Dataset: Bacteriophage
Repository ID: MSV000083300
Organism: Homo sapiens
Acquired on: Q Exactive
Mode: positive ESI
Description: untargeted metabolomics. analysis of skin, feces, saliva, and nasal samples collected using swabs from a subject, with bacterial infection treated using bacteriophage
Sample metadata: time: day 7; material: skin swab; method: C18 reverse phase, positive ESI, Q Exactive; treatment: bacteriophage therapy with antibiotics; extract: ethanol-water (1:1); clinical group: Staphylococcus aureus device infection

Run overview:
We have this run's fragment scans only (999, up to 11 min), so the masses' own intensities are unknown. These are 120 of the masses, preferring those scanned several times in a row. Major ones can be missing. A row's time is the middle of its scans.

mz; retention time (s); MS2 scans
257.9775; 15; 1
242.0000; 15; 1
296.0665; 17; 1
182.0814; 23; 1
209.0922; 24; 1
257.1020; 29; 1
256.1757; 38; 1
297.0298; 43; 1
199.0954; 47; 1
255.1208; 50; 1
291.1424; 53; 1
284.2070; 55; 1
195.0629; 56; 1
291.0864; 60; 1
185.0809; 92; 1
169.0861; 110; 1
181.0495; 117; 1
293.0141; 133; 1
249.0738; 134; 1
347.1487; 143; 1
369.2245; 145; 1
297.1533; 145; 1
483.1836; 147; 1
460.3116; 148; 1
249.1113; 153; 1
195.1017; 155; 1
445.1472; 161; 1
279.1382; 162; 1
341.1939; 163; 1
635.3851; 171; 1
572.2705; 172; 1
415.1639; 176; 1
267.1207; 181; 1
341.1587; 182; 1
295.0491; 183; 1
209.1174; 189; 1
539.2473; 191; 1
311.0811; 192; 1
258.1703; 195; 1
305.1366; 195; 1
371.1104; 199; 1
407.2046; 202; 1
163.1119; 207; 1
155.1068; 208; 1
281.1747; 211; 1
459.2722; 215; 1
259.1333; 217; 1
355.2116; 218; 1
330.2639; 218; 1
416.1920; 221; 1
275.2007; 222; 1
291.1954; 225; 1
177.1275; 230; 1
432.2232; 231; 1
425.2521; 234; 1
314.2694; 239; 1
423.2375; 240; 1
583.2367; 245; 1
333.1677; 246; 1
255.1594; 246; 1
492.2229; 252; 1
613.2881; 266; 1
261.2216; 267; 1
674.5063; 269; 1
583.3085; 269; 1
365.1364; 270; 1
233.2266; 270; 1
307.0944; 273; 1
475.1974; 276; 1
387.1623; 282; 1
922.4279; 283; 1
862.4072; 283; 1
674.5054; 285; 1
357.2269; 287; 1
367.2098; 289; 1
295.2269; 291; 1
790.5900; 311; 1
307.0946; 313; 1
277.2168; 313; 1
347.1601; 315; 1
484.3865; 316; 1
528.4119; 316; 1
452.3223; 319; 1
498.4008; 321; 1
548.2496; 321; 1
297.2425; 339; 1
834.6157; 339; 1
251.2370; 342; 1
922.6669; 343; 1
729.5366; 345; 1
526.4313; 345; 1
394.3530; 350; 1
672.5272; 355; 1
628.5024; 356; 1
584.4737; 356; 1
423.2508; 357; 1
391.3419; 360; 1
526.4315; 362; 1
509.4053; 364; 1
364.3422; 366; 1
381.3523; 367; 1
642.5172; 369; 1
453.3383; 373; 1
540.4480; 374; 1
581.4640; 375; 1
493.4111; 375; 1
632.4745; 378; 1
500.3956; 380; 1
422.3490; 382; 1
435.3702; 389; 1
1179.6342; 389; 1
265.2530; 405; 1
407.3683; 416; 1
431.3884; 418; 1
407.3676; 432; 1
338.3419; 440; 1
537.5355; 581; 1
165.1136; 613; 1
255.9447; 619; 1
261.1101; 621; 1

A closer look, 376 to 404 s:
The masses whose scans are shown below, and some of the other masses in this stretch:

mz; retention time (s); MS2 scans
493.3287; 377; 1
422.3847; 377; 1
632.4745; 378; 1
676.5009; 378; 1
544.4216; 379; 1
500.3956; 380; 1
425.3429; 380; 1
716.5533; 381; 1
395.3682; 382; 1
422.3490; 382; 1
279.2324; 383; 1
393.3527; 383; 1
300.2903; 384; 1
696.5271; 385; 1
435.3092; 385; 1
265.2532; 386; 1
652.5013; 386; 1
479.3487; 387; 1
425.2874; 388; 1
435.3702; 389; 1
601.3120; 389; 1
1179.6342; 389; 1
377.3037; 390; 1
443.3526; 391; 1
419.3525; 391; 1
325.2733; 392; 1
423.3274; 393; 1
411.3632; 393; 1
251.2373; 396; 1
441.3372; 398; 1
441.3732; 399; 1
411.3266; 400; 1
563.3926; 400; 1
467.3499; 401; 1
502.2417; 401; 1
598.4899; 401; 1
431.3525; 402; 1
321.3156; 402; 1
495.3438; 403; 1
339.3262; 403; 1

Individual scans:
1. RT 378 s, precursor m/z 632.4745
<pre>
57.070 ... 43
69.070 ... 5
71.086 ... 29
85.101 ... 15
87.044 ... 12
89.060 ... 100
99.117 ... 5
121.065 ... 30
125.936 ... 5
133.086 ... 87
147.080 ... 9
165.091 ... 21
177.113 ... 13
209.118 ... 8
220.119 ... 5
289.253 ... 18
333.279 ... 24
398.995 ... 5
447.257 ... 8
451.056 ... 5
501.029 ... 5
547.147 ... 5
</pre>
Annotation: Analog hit: Nonoxynol-9 | CCCCCCCCCc1ccc(OCCOCCOCCOCCOCCOCCOCCOCCOCCO)cc1 | [M+NH4]+ | delta -1.9793 | +CH2 -O. Likely C34H62O9, observed as [M+NH4]+. Treat the relationship as a lead only.
Peak assignments:
333.279 C22H37O2+
289.253 C20H33O+
209.118 C12H17O3+
165.091 C10H13O2+
147.080 C10H11O+
121.065 C8H9O+
87.044 C4H7O2+
85.101 C6H13+
71.086 C5H11+
57.070 C4H9+

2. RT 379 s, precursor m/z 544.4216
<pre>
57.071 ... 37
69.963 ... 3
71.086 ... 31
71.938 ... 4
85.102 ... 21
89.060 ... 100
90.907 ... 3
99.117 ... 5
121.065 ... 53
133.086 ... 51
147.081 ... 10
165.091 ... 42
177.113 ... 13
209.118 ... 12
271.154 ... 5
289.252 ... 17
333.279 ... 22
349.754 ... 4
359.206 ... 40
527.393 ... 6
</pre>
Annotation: Ion formula C30H58NO7+; adduct and structure open. Class: Benzene and substituted derivatives.
Peak assignments:
359.206 C18H31O7+
289.252 C20H33O+
271.154 C14H23O5+
209.118 C12H17O3+
165.091 C10H13O2+
147.081 C10H11O+
121.065 C8H9O+
99.117 C7H15+
85.102 C6H13+
71.086 C5H11+
57.071 C4H9+

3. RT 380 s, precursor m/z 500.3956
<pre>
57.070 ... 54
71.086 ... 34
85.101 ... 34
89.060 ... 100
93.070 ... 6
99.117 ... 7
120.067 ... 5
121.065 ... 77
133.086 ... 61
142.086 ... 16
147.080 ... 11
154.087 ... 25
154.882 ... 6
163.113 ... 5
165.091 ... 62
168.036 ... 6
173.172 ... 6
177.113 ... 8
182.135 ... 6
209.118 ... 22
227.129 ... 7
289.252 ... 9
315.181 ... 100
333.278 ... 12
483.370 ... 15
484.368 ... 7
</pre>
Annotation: Ion formula C28H54NO6+; adduct and structure open.
Peak assignments:
483.370 C28H51O6+
315.181 C16H27O6+
227.129 C12H19O4+
209.118 C12H17O3+
165.091 C10H13O2+
154.087 C8H12NO2+
147.080 C10H11O+
121.065 C8H9O+
99.117 C7H15+
93.070 C7H9+
85.101 C6H13+
71.086 C5H11+
57.070 C4H9+

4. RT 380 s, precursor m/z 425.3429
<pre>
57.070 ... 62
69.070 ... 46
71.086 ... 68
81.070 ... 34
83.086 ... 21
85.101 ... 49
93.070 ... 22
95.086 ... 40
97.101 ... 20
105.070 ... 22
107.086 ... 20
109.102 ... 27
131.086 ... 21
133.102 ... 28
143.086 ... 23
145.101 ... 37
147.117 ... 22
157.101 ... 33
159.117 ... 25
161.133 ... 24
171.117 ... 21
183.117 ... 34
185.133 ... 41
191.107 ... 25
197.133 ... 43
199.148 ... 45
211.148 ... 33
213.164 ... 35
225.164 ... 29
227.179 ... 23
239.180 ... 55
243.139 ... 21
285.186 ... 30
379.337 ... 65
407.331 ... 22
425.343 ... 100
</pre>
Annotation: Ion formula C29H45O2+; adduct and structure open.
Peak assignments:
425.343 C29H45O2+ precursor
407.331 C29H43O+
379.337 C28H43+
285.186 C19H25O2+
243.139 C16H19O2+
239.180 C18H23+
227.179 C17H23+
225.164 C17H21+
213.164 C16H21+
211.148 C16H19+
199.148 C15H19+
197.133 C15H17+
191.107 C12H15O2+
185.133 C14H17+
183.117 C14H15+
171.117 C13H15+
161.133 C12H17+
159.117 C12H15+
157.101 C12H13+
147.117 C11H15+
145.101 C11H13+
143.086 C11H11+
133.102 C10H13+
131.086 C10H11+
109.102 C8H13+
107.086 C8H11+
105.070 C8H9+
97.101 C7H13+
95.086 C7H11+
93.070 C7H9+
85.101 C6H13+
83.086 C6H11+
81.070 C6H9+
71.086 C5H11+
69.070 C5H9+
57.070 C4H9+

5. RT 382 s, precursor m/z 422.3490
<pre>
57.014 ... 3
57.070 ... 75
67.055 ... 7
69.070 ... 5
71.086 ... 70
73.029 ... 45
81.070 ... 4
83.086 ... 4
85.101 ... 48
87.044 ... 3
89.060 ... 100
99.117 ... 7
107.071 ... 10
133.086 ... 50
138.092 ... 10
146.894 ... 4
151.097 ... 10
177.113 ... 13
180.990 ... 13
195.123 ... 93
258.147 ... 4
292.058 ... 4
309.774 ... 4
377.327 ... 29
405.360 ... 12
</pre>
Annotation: Ion C22H48NO6+, likely [M+NH4]+ of C22H44O6; structure open. Class: Carboxylic acids and derivatives.
Structure candidates for C22H44O6 [M+NH4]+, most likely first:
0.20 CCCCCCCCCCCCCOCCOCCOCCOCCOC=O (in silico)
0.80 none of these
Peak assignments:
377.327 C21H45O5+
195.123 C8H19O5+
151.097 C6H15O4+
107.071 C4H11O3+
99.117 C7H15+
85.101 C6H13+
83.086 C6H11+
81.070 C6H9+
73.029 C3H5O2+
71.086 C5H11+
69.070 C5H9+
67.055 C5H7+
57.070 C4H9+

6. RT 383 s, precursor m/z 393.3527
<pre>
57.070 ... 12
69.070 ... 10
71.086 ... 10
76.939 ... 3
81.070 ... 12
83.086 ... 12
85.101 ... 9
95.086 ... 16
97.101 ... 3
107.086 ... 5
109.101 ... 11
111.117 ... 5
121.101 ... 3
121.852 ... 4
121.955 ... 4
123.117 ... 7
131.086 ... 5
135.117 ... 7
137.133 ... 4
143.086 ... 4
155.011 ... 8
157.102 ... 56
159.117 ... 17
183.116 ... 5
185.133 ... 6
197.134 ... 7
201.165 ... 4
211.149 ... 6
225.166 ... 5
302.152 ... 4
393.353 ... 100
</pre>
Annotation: Small ions: 159.117 C12H15+, 157.102 C12H13+, 143.086 C11H11+, 137.133 C10H17+, 135.117 C10H15+, 131.086 C10H11+, 123.117 C9H15+, 121.101 C9H13+, 111.117 C8H15+, 109.101 C8H13+, 107.086 C8H11+, 97.101 C7H13+, 95.086 C7H11+, 85.101 C6H13+, 83.086 C6H11+, 81.070 C6H9+, 71.086 C5H11+, 69.070 C5H9+, 57.070 C4H9+. Ranked ion formulas (unconfirmed): C29H45+ 0.43.

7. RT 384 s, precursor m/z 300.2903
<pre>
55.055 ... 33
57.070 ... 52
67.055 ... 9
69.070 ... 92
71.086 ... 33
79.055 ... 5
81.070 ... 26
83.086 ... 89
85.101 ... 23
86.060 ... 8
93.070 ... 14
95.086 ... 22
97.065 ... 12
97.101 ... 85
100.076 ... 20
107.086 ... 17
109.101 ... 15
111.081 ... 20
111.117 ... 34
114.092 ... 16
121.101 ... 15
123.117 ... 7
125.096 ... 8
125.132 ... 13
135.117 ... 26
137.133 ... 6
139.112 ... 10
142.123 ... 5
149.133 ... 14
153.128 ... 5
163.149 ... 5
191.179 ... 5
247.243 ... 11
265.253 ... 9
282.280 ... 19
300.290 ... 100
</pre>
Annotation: Ion formula C18H38NO2+; adduct and structure open. Class: Fatty Acyls.
Peak assignments:
300.290 C18H38NO2+ precursor
282.280 C18H36NO+
265.253 C18H33O+
247.243 C18H31+
163.149 C12H19+
153.128 C10H17O+
149.133 C11H17+
142.123 C8H16NO+
139.112 C9H15O+
137.133 C10H17+
135.117 C10H15+
125.132 C9H17+
125.096 C8H13O+
123.117 C9H15+
121.101 C9H13+
114.092 C6H12NO+
111.117 C8H15+
111.081 C7H11O+
109.101 C8H13+
107.086 C8H11+
100.076 C5H10NO+
97.101 C7H13+
97.065 C6H9O+
95.086 C7H11+
93.070 C7H9+
86.060 C4H8NO+
85.101 C6H13+
83.086 C6H11+
81.070 C6H9+
79.055 C6H7+
71.086 C5H11+
69.070 C5H9+
67.055 C5H7+
57.070 C4H9+
55.055 C4H7+

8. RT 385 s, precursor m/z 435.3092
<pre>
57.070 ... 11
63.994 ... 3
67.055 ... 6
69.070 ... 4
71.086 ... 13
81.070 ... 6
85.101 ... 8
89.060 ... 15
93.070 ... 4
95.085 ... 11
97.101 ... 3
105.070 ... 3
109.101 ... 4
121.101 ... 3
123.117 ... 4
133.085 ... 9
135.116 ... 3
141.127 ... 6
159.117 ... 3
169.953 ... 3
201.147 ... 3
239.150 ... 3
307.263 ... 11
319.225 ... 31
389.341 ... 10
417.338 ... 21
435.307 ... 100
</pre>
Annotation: Ion formula probably C24H44NaO5+.
Structure candidates for C24H44O5 [M+Na]+, most likely first:
0.26 CCCCCC=CCC=CCCCCCCCC(=O)OCCOCCOCCO
0.74 none of these
Peak assignments:
435.307 C24H44NaO5+ precursor
319.225 C18H32NaO3+
159.117 C12H15+
141.127 C9H17O+
135.116 C10H15+
123.117 C9H15+
121.101 C9H13+
109.101 C8H13+
105.070 C8H9+
97.101 C7H13+
95.085 C7H11+
93.070 C7H9+
85.101 C6H13+
81.070 C6H9+
71.086 C5H11+
69.070 C5H9+
67.055 C5H7+
57.070 C4H9+

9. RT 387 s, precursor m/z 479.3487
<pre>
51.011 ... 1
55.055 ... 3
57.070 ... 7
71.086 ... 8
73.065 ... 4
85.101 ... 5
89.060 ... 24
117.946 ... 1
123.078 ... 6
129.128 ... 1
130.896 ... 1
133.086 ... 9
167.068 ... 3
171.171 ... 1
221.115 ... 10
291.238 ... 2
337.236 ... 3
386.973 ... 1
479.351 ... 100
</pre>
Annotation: Ion formula probably C30H48NaO3+. This ion alone may not settle the call.
Peak assignments:
479.351 C30H48NaO3+ precursor
221.115 C11H18NaO3+
167.068 C7H12NaO3+
129.128 C8H17O+
123.078 C6H12NaO+
85.101 C6H13+
73.065 C4H9O+
71.086 C5H11+
57.070 C4H9+
55.055 C4H7+

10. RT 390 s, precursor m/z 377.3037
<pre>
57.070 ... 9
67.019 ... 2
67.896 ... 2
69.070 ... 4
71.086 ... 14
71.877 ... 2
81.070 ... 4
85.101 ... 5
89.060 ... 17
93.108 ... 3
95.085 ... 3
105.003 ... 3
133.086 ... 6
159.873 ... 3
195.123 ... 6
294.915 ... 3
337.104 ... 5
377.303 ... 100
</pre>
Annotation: Ion C22H42NaO3+, likely [M+Na]+ of C22H42O3; structure open. This ion alone may not settle the call.
Peak assignments:
377.303 C22H42NaO3+ precursor
95.085 C7H11+
85.101 C6H13+
81.070 C6H9+
71.086 C5H11+
69.070 C5H9+
57.070 C4H9+

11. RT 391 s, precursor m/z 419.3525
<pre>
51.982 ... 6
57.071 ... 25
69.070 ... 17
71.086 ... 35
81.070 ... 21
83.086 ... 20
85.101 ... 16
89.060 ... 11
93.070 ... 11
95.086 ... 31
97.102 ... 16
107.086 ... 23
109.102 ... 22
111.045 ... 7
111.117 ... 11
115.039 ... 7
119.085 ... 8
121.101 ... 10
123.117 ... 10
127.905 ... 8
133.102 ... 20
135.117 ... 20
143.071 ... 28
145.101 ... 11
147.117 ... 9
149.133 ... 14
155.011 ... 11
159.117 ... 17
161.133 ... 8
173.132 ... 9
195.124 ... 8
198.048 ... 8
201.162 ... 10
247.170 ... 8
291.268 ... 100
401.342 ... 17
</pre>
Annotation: Ion formula C27H47O3+; adduct and structure open.
Peak assignments:
401.342 C27H45O2+
291.268 C20H35O+
247.170 C16H23O2+
173.132 C13H17+
161.133 C12H17+
159.117 C12H15+
149.133 C11H17+
147.117 C11H15+
145.101 C11H13+
143.071 C7H11O3+
135.117 C10H15+
133.102 C10H13+
123.117 C9H15+
121.101 C9H13+
119.085 C9H11+
115.039 C5H7O3+
111.117 C8H15+
111.045 C6H7O2+
109.102 C8H13+
107.086 C8H11+
97.102 C7H13+
95.086 C7H11+
93.070 C7H9+
85.101 C6H13+
83.086 C6H11+
81.070 C6H9+
71.086 C5H11+
69.070 C5H9+
57.071 C4H9+

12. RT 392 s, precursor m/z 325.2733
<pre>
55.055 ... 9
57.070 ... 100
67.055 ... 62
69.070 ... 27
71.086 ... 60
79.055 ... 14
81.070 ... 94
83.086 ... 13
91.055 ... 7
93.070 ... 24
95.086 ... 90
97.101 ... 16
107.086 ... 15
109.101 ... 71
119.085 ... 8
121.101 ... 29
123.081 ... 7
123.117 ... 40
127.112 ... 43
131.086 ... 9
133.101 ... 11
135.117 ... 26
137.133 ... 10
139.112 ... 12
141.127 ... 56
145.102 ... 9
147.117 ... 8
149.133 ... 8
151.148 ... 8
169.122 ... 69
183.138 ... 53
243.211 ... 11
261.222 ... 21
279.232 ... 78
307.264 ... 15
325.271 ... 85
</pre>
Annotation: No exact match. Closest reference: 8-hydroxy-8-(3-octyloxiran-2-yl)octanoic acid, CCCCCCCCC1OC1C(O)CCCCCCC(=O)O ([M+H-H2O]+ 297.2424), shifted by +28.0313 (+C2H4). That gives C20H37O3+. Suggests C2H4 more (chain two carbons longer, or two methyls). The formula is firmer than the structure.
Peak assignments:
325.271 C20H37O3+ precursor
307.264 C20H35O2+
279.232 C18H31O2+
261.222 C18H29O+
243.211 C18H27+
183.138 C11H19O2+
151.148 C11H19+
149.133 C11H17+
147.117 C11H15+
141.127 C9H17O+
139.112 C9H15O+
137.133 C10H17+
135.117 C10H15+
133.101 C10H13+
131.086 C10H11+
123.117 C9H15+
123.081 C8H11O+
121.101 C9H13+
119.085 C9H11+
109.101 C8H13+
107.086 C8H11+
97.101 C7H13+
95.086 C7H11+
93.070 C7H9+
83.086 C6H11+
81.070 C6H9+
79.055 C6H7+
71.086 C5H11+
69.070 C5H9+
67.055 C5H7+
57.070 C4H9+
55.055 C4H7+

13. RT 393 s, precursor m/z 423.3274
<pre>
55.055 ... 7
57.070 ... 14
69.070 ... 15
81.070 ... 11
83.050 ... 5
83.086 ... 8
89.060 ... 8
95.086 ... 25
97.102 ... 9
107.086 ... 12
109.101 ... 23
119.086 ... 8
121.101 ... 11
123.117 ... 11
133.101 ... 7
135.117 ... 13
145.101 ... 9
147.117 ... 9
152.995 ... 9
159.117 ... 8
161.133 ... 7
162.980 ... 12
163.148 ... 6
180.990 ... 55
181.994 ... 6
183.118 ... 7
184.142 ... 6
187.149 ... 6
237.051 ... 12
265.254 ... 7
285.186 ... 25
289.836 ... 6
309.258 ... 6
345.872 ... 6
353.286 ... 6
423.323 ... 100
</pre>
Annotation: Small ions: 163.148 C12H19+, 161.133 C12H17+, 159.117 C12H15+, 147.117 C11H15+, 145.101 C11H13+, 135.117 C10H15+, 133.101 C10H13+, 123.117 C9H15+, 121.101 C9H13+, 119.086 C9H11+, 109.101 C8H13+, 107.086 C8H11+, 97.102 C7H13+, 95.086 C7H11+, 89.060 C4H9O2+, 83.086 C6H11+, 81.070 C6H9+, 69.070 C5H9+, 57.070 C4H9+, 55.055 C4H7+.

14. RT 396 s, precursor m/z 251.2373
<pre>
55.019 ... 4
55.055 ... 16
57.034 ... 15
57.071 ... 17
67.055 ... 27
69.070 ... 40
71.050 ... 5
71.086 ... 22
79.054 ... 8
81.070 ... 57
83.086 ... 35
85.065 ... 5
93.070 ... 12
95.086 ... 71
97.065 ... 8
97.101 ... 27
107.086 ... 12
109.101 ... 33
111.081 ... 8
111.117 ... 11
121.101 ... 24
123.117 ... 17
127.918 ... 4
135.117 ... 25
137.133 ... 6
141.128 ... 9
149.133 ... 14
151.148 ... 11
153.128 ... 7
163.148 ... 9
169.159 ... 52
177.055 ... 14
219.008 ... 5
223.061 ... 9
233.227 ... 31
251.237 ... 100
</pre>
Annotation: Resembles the [M+H-H2O]+ spectrum of FA 18:1 (m/z 265.2526); the precursor differs by -CH2. Ion formula C17H31O+. The scaffold is a hypothesis.
Peak assignments:
251.237 C17H31O+ precursor
233.227 C17H29+
163.148 C12H19+
153.128 C10H17O+
151.148 C11H19+
149.133 C11H17+
141.128 C9H17O+
137.133 C10H17+
135.117 C10H15+
123.117 C9H15+
121.101 C9H13+
111.117 C8H15+
111.081 C7H11O+
109.101 C8H13+
107.086 C8H11+
97.101 C7H13+
97.065 C6H9O+
95.086 C7H11+
93.070 C7H9+
85.065 C5H9O+
83.086 C6H11+
81.070 C6H9+
79.054 C6H7+
71.086 C5H11+
71.050 C4H7O+
69.070 C5H9+
67.055 C5H7+
57.071 C4H9+
57.034 C3H5O+
55.055 C4H7+

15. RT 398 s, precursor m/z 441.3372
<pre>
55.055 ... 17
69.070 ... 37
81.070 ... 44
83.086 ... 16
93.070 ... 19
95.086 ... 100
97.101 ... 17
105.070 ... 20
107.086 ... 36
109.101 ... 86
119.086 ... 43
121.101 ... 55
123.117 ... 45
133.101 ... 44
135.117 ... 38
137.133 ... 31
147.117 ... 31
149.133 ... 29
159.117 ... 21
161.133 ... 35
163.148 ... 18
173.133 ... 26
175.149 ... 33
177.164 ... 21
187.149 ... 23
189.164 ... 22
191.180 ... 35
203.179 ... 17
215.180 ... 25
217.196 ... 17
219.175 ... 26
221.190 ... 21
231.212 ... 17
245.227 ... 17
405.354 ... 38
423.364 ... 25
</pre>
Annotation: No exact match. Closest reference: Beta-Boswellic acid, CC1CCC2(C)CCC3(C)C(=CCC4C5(C)CCC(O)C(C)(C(=O)O)C5CCC43C)C2C1C ([M+H-H2O]+ 439.3571), shifted by +1.9793 (+O -CH2). Ion formula C29H45O3+. The scaffold is a hypothesis.
Peak assignments:
245.227 C18H29+
231.212 C17H27+
221.190 C15H25O+
219.175 C15H23O+
217.196 C16H25+
215.180 C16H23+
203.179 C15H23+
191.180 C14H23+
189.164 C14H21+
187.149 C14H19+
177.164 C13H21+
175.149 C13H19+
173.133 C13H17+
163.148 C12H19+
161.133 C12H17+
159.117 C12H15+
149.133 C11H17+
147.117 C11H15+
137.133 C10H17+
135.117 C10H15+
133.101 C10H13+
123.117 C9H15+
121.101 C9H13+
119.086 C9H11+
109.101 C8H13+
107.086 C8H11+
105.070 C8H9+
95.086 C7H11+
93.070 C7H9+
83.086 C6H11+
81.070 C6H9+
69.070 C5H9+
55.055 C4H7+

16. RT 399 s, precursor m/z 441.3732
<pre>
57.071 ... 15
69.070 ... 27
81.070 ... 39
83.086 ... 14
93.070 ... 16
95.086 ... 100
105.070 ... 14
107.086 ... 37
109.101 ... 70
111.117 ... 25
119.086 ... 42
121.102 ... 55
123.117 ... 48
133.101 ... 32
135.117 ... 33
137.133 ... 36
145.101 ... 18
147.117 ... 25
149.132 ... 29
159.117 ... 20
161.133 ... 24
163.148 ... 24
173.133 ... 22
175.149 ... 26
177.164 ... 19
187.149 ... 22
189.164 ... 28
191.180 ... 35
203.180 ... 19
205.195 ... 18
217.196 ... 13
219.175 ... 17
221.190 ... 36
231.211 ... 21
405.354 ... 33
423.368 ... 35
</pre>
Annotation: Formula C30H48O2, ion [M+H]+. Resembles 22-Hydoxy-2-hopen-1-one (C1=CC(=O)C2(C)C(CCC3(C)C2CCC2C4(C)CCC(C(C)(C)O)C4CCC23C)C1(C)C) but not peak for peak; possibly an isomer.
Peak assignments:
231.211 C17H27+
219.175 C15H23O+
217.196 C16H25+
203.180 C15H23+
191.180 C14H23+
189.164 C14H21+
187.149 C14H19+
177.164 C13H21+
175.149 C13H19+
173.133 C13H17+
163.148 C12H19+
161.133 C12H17+
159.117 C12H15+
149.132 C11H17+
147.117 C11H15+
145.101 C11H13+
137.133 C10H17+
135.117 C10H15+
133.101 C10H13+
123.117 C9H15+
121.102 C9H13+
119.086 C9H11+
109.101 C8H13+
107.086 C8H11+
105.070 C8H9+
95.086 C7H11+
93.070 C7H9+
83.086 C6H11+
81.070 C6H9+
69.070 C5H9+

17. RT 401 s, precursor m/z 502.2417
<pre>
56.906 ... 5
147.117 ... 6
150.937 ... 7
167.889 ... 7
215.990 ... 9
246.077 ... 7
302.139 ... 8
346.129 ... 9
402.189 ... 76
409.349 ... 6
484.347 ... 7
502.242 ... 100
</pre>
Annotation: Ion formula probably C25H37NNaO8+.
Peak assignments:
502.242 C25H37NNaO8+ precursor
402.189 C20H29NNaO6+
346.129 C18H20NO6+
302.139 C17H20NO4+
246.077 C13H12NO4+
215.990 C7H4O8+•
147.117 C11H15+

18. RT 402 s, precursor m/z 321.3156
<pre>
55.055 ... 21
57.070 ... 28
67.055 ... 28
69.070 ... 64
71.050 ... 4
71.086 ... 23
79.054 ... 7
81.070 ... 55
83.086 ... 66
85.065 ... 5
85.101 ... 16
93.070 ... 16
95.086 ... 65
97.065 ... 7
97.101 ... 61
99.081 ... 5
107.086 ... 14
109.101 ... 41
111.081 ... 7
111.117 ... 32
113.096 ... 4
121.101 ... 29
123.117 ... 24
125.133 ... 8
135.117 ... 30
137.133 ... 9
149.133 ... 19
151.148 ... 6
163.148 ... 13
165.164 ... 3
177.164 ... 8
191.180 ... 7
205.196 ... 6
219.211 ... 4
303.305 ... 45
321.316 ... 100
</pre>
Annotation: Ion formula C22H41O+; adduct and structure open. Class: Fatty Acyls.
Peak assignments:
321.316 C22H41O+ precursor
303.305 C22H39+
219.211 C16H27+
205.196 C15H25+
191.180 C14H23+
177.164 C13H21+
165.164 C12H21+
163.148 C12H19+
151.148 C11H19+
149.133 C11H17+
137.133 C10H17+
135.117 C10H15+
125.133 C9H17+
123.117 C9H15+
121.101 C9H13+
113.096 C7H13O+
111.117 C8H15+
111.081 C7H11O+
109.101 C8H13+
107.086 C8H11+
99.081 C6H11O+
97.101 C7H13+
97.065 C6H9O+
95.086 C7H11+
93.070 C7H9+
85.101 C6H13+
85.065 C5H9O+
83.086 C6H11+
81.070 C6H9+
79.054 C6H7+
71.086 C5H11+
71.050 C4H7O+
69.070 C5H9+
67.055 C5H7+
57.070 C4H9+
55.055 C4H7+

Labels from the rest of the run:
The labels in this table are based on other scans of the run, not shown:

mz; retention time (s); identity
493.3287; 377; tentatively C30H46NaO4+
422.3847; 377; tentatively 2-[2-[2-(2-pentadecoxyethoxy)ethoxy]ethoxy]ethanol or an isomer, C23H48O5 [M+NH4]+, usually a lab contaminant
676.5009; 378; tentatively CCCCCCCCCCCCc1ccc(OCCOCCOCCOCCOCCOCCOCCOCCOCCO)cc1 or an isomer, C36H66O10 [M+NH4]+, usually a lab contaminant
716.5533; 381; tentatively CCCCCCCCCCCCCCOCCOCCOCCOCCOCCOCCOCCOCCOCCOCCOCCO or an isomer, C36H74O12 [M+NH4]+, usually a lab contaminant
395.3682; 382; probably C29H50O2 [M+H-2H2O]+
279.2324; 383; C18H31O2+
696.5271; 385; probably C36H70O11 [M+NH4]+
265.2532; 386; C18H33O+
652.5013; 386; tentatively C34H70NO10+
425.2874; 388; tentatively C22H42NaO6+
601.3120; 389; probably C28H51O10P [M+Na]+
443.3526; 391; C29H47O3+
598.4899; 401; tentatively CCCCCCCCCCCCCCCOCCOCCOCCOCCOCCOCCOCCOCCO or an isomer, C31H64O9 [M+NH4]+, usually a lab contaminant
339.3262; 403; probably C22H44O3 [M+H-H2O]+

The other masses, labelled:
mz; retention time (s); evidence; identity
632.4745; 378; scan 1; probably C34H62O9 [M+NH4]+, in a PEG-type series, so probably a contaminant
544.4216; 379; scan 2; C30H58NO7+, in a PEG-type series, so probably a contaminant
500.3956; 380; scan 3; C28H54NO6+, in a PEG-type series, so probably a contaminant
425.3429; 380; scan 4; C29H45O2+
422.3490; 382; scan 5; probably C22H44O6 [M+NH4]+
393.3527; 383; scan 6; unassigned
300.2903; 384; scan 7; C18H38NO2+
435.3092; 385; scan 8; tentatively C24H44NaO5+
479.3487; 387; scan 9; tentatively C30H48NaO3+
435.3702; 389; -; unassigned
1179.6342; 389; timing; probably [2M+Na]+ of the molecule that gives 601.3120 (C28H51O10P)
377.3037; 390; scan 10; probably C22H42O3 [M+Na]+
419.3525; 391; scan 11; C27H47O3+
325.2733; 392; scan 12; C20H37O3+
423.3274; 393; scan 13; unassigned
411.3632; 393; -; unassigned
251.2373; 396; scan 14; C17H31O+
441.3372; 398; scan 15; C29H45O3+
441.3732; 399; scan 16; tentatively 22-Hydoxy-2-hopen-1-one or an isomer, C30H48O2 [M+H]+
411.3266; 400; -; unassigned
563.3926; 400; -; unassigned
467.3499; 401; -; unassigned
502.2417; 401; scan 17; tentatively C25H37NNaO8+
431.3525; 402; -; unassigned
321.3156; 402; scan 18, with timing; probably [M+H-2H2O]+ of the molecule that gives 339.3262 (C22H44O3)
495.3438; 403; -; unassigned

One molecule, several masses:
- At 389 s, 2 masses probably come from one molecule, C28H51O10P: 601.3120 [M+Na]+ and 1179.6342 [2M+Na]+.
- At 403 s, 2 masses probably come from one molecule, C22H44O3: 339.3262 [M+H-H2O]+ and 321.3156 [M+H-2H2O]+.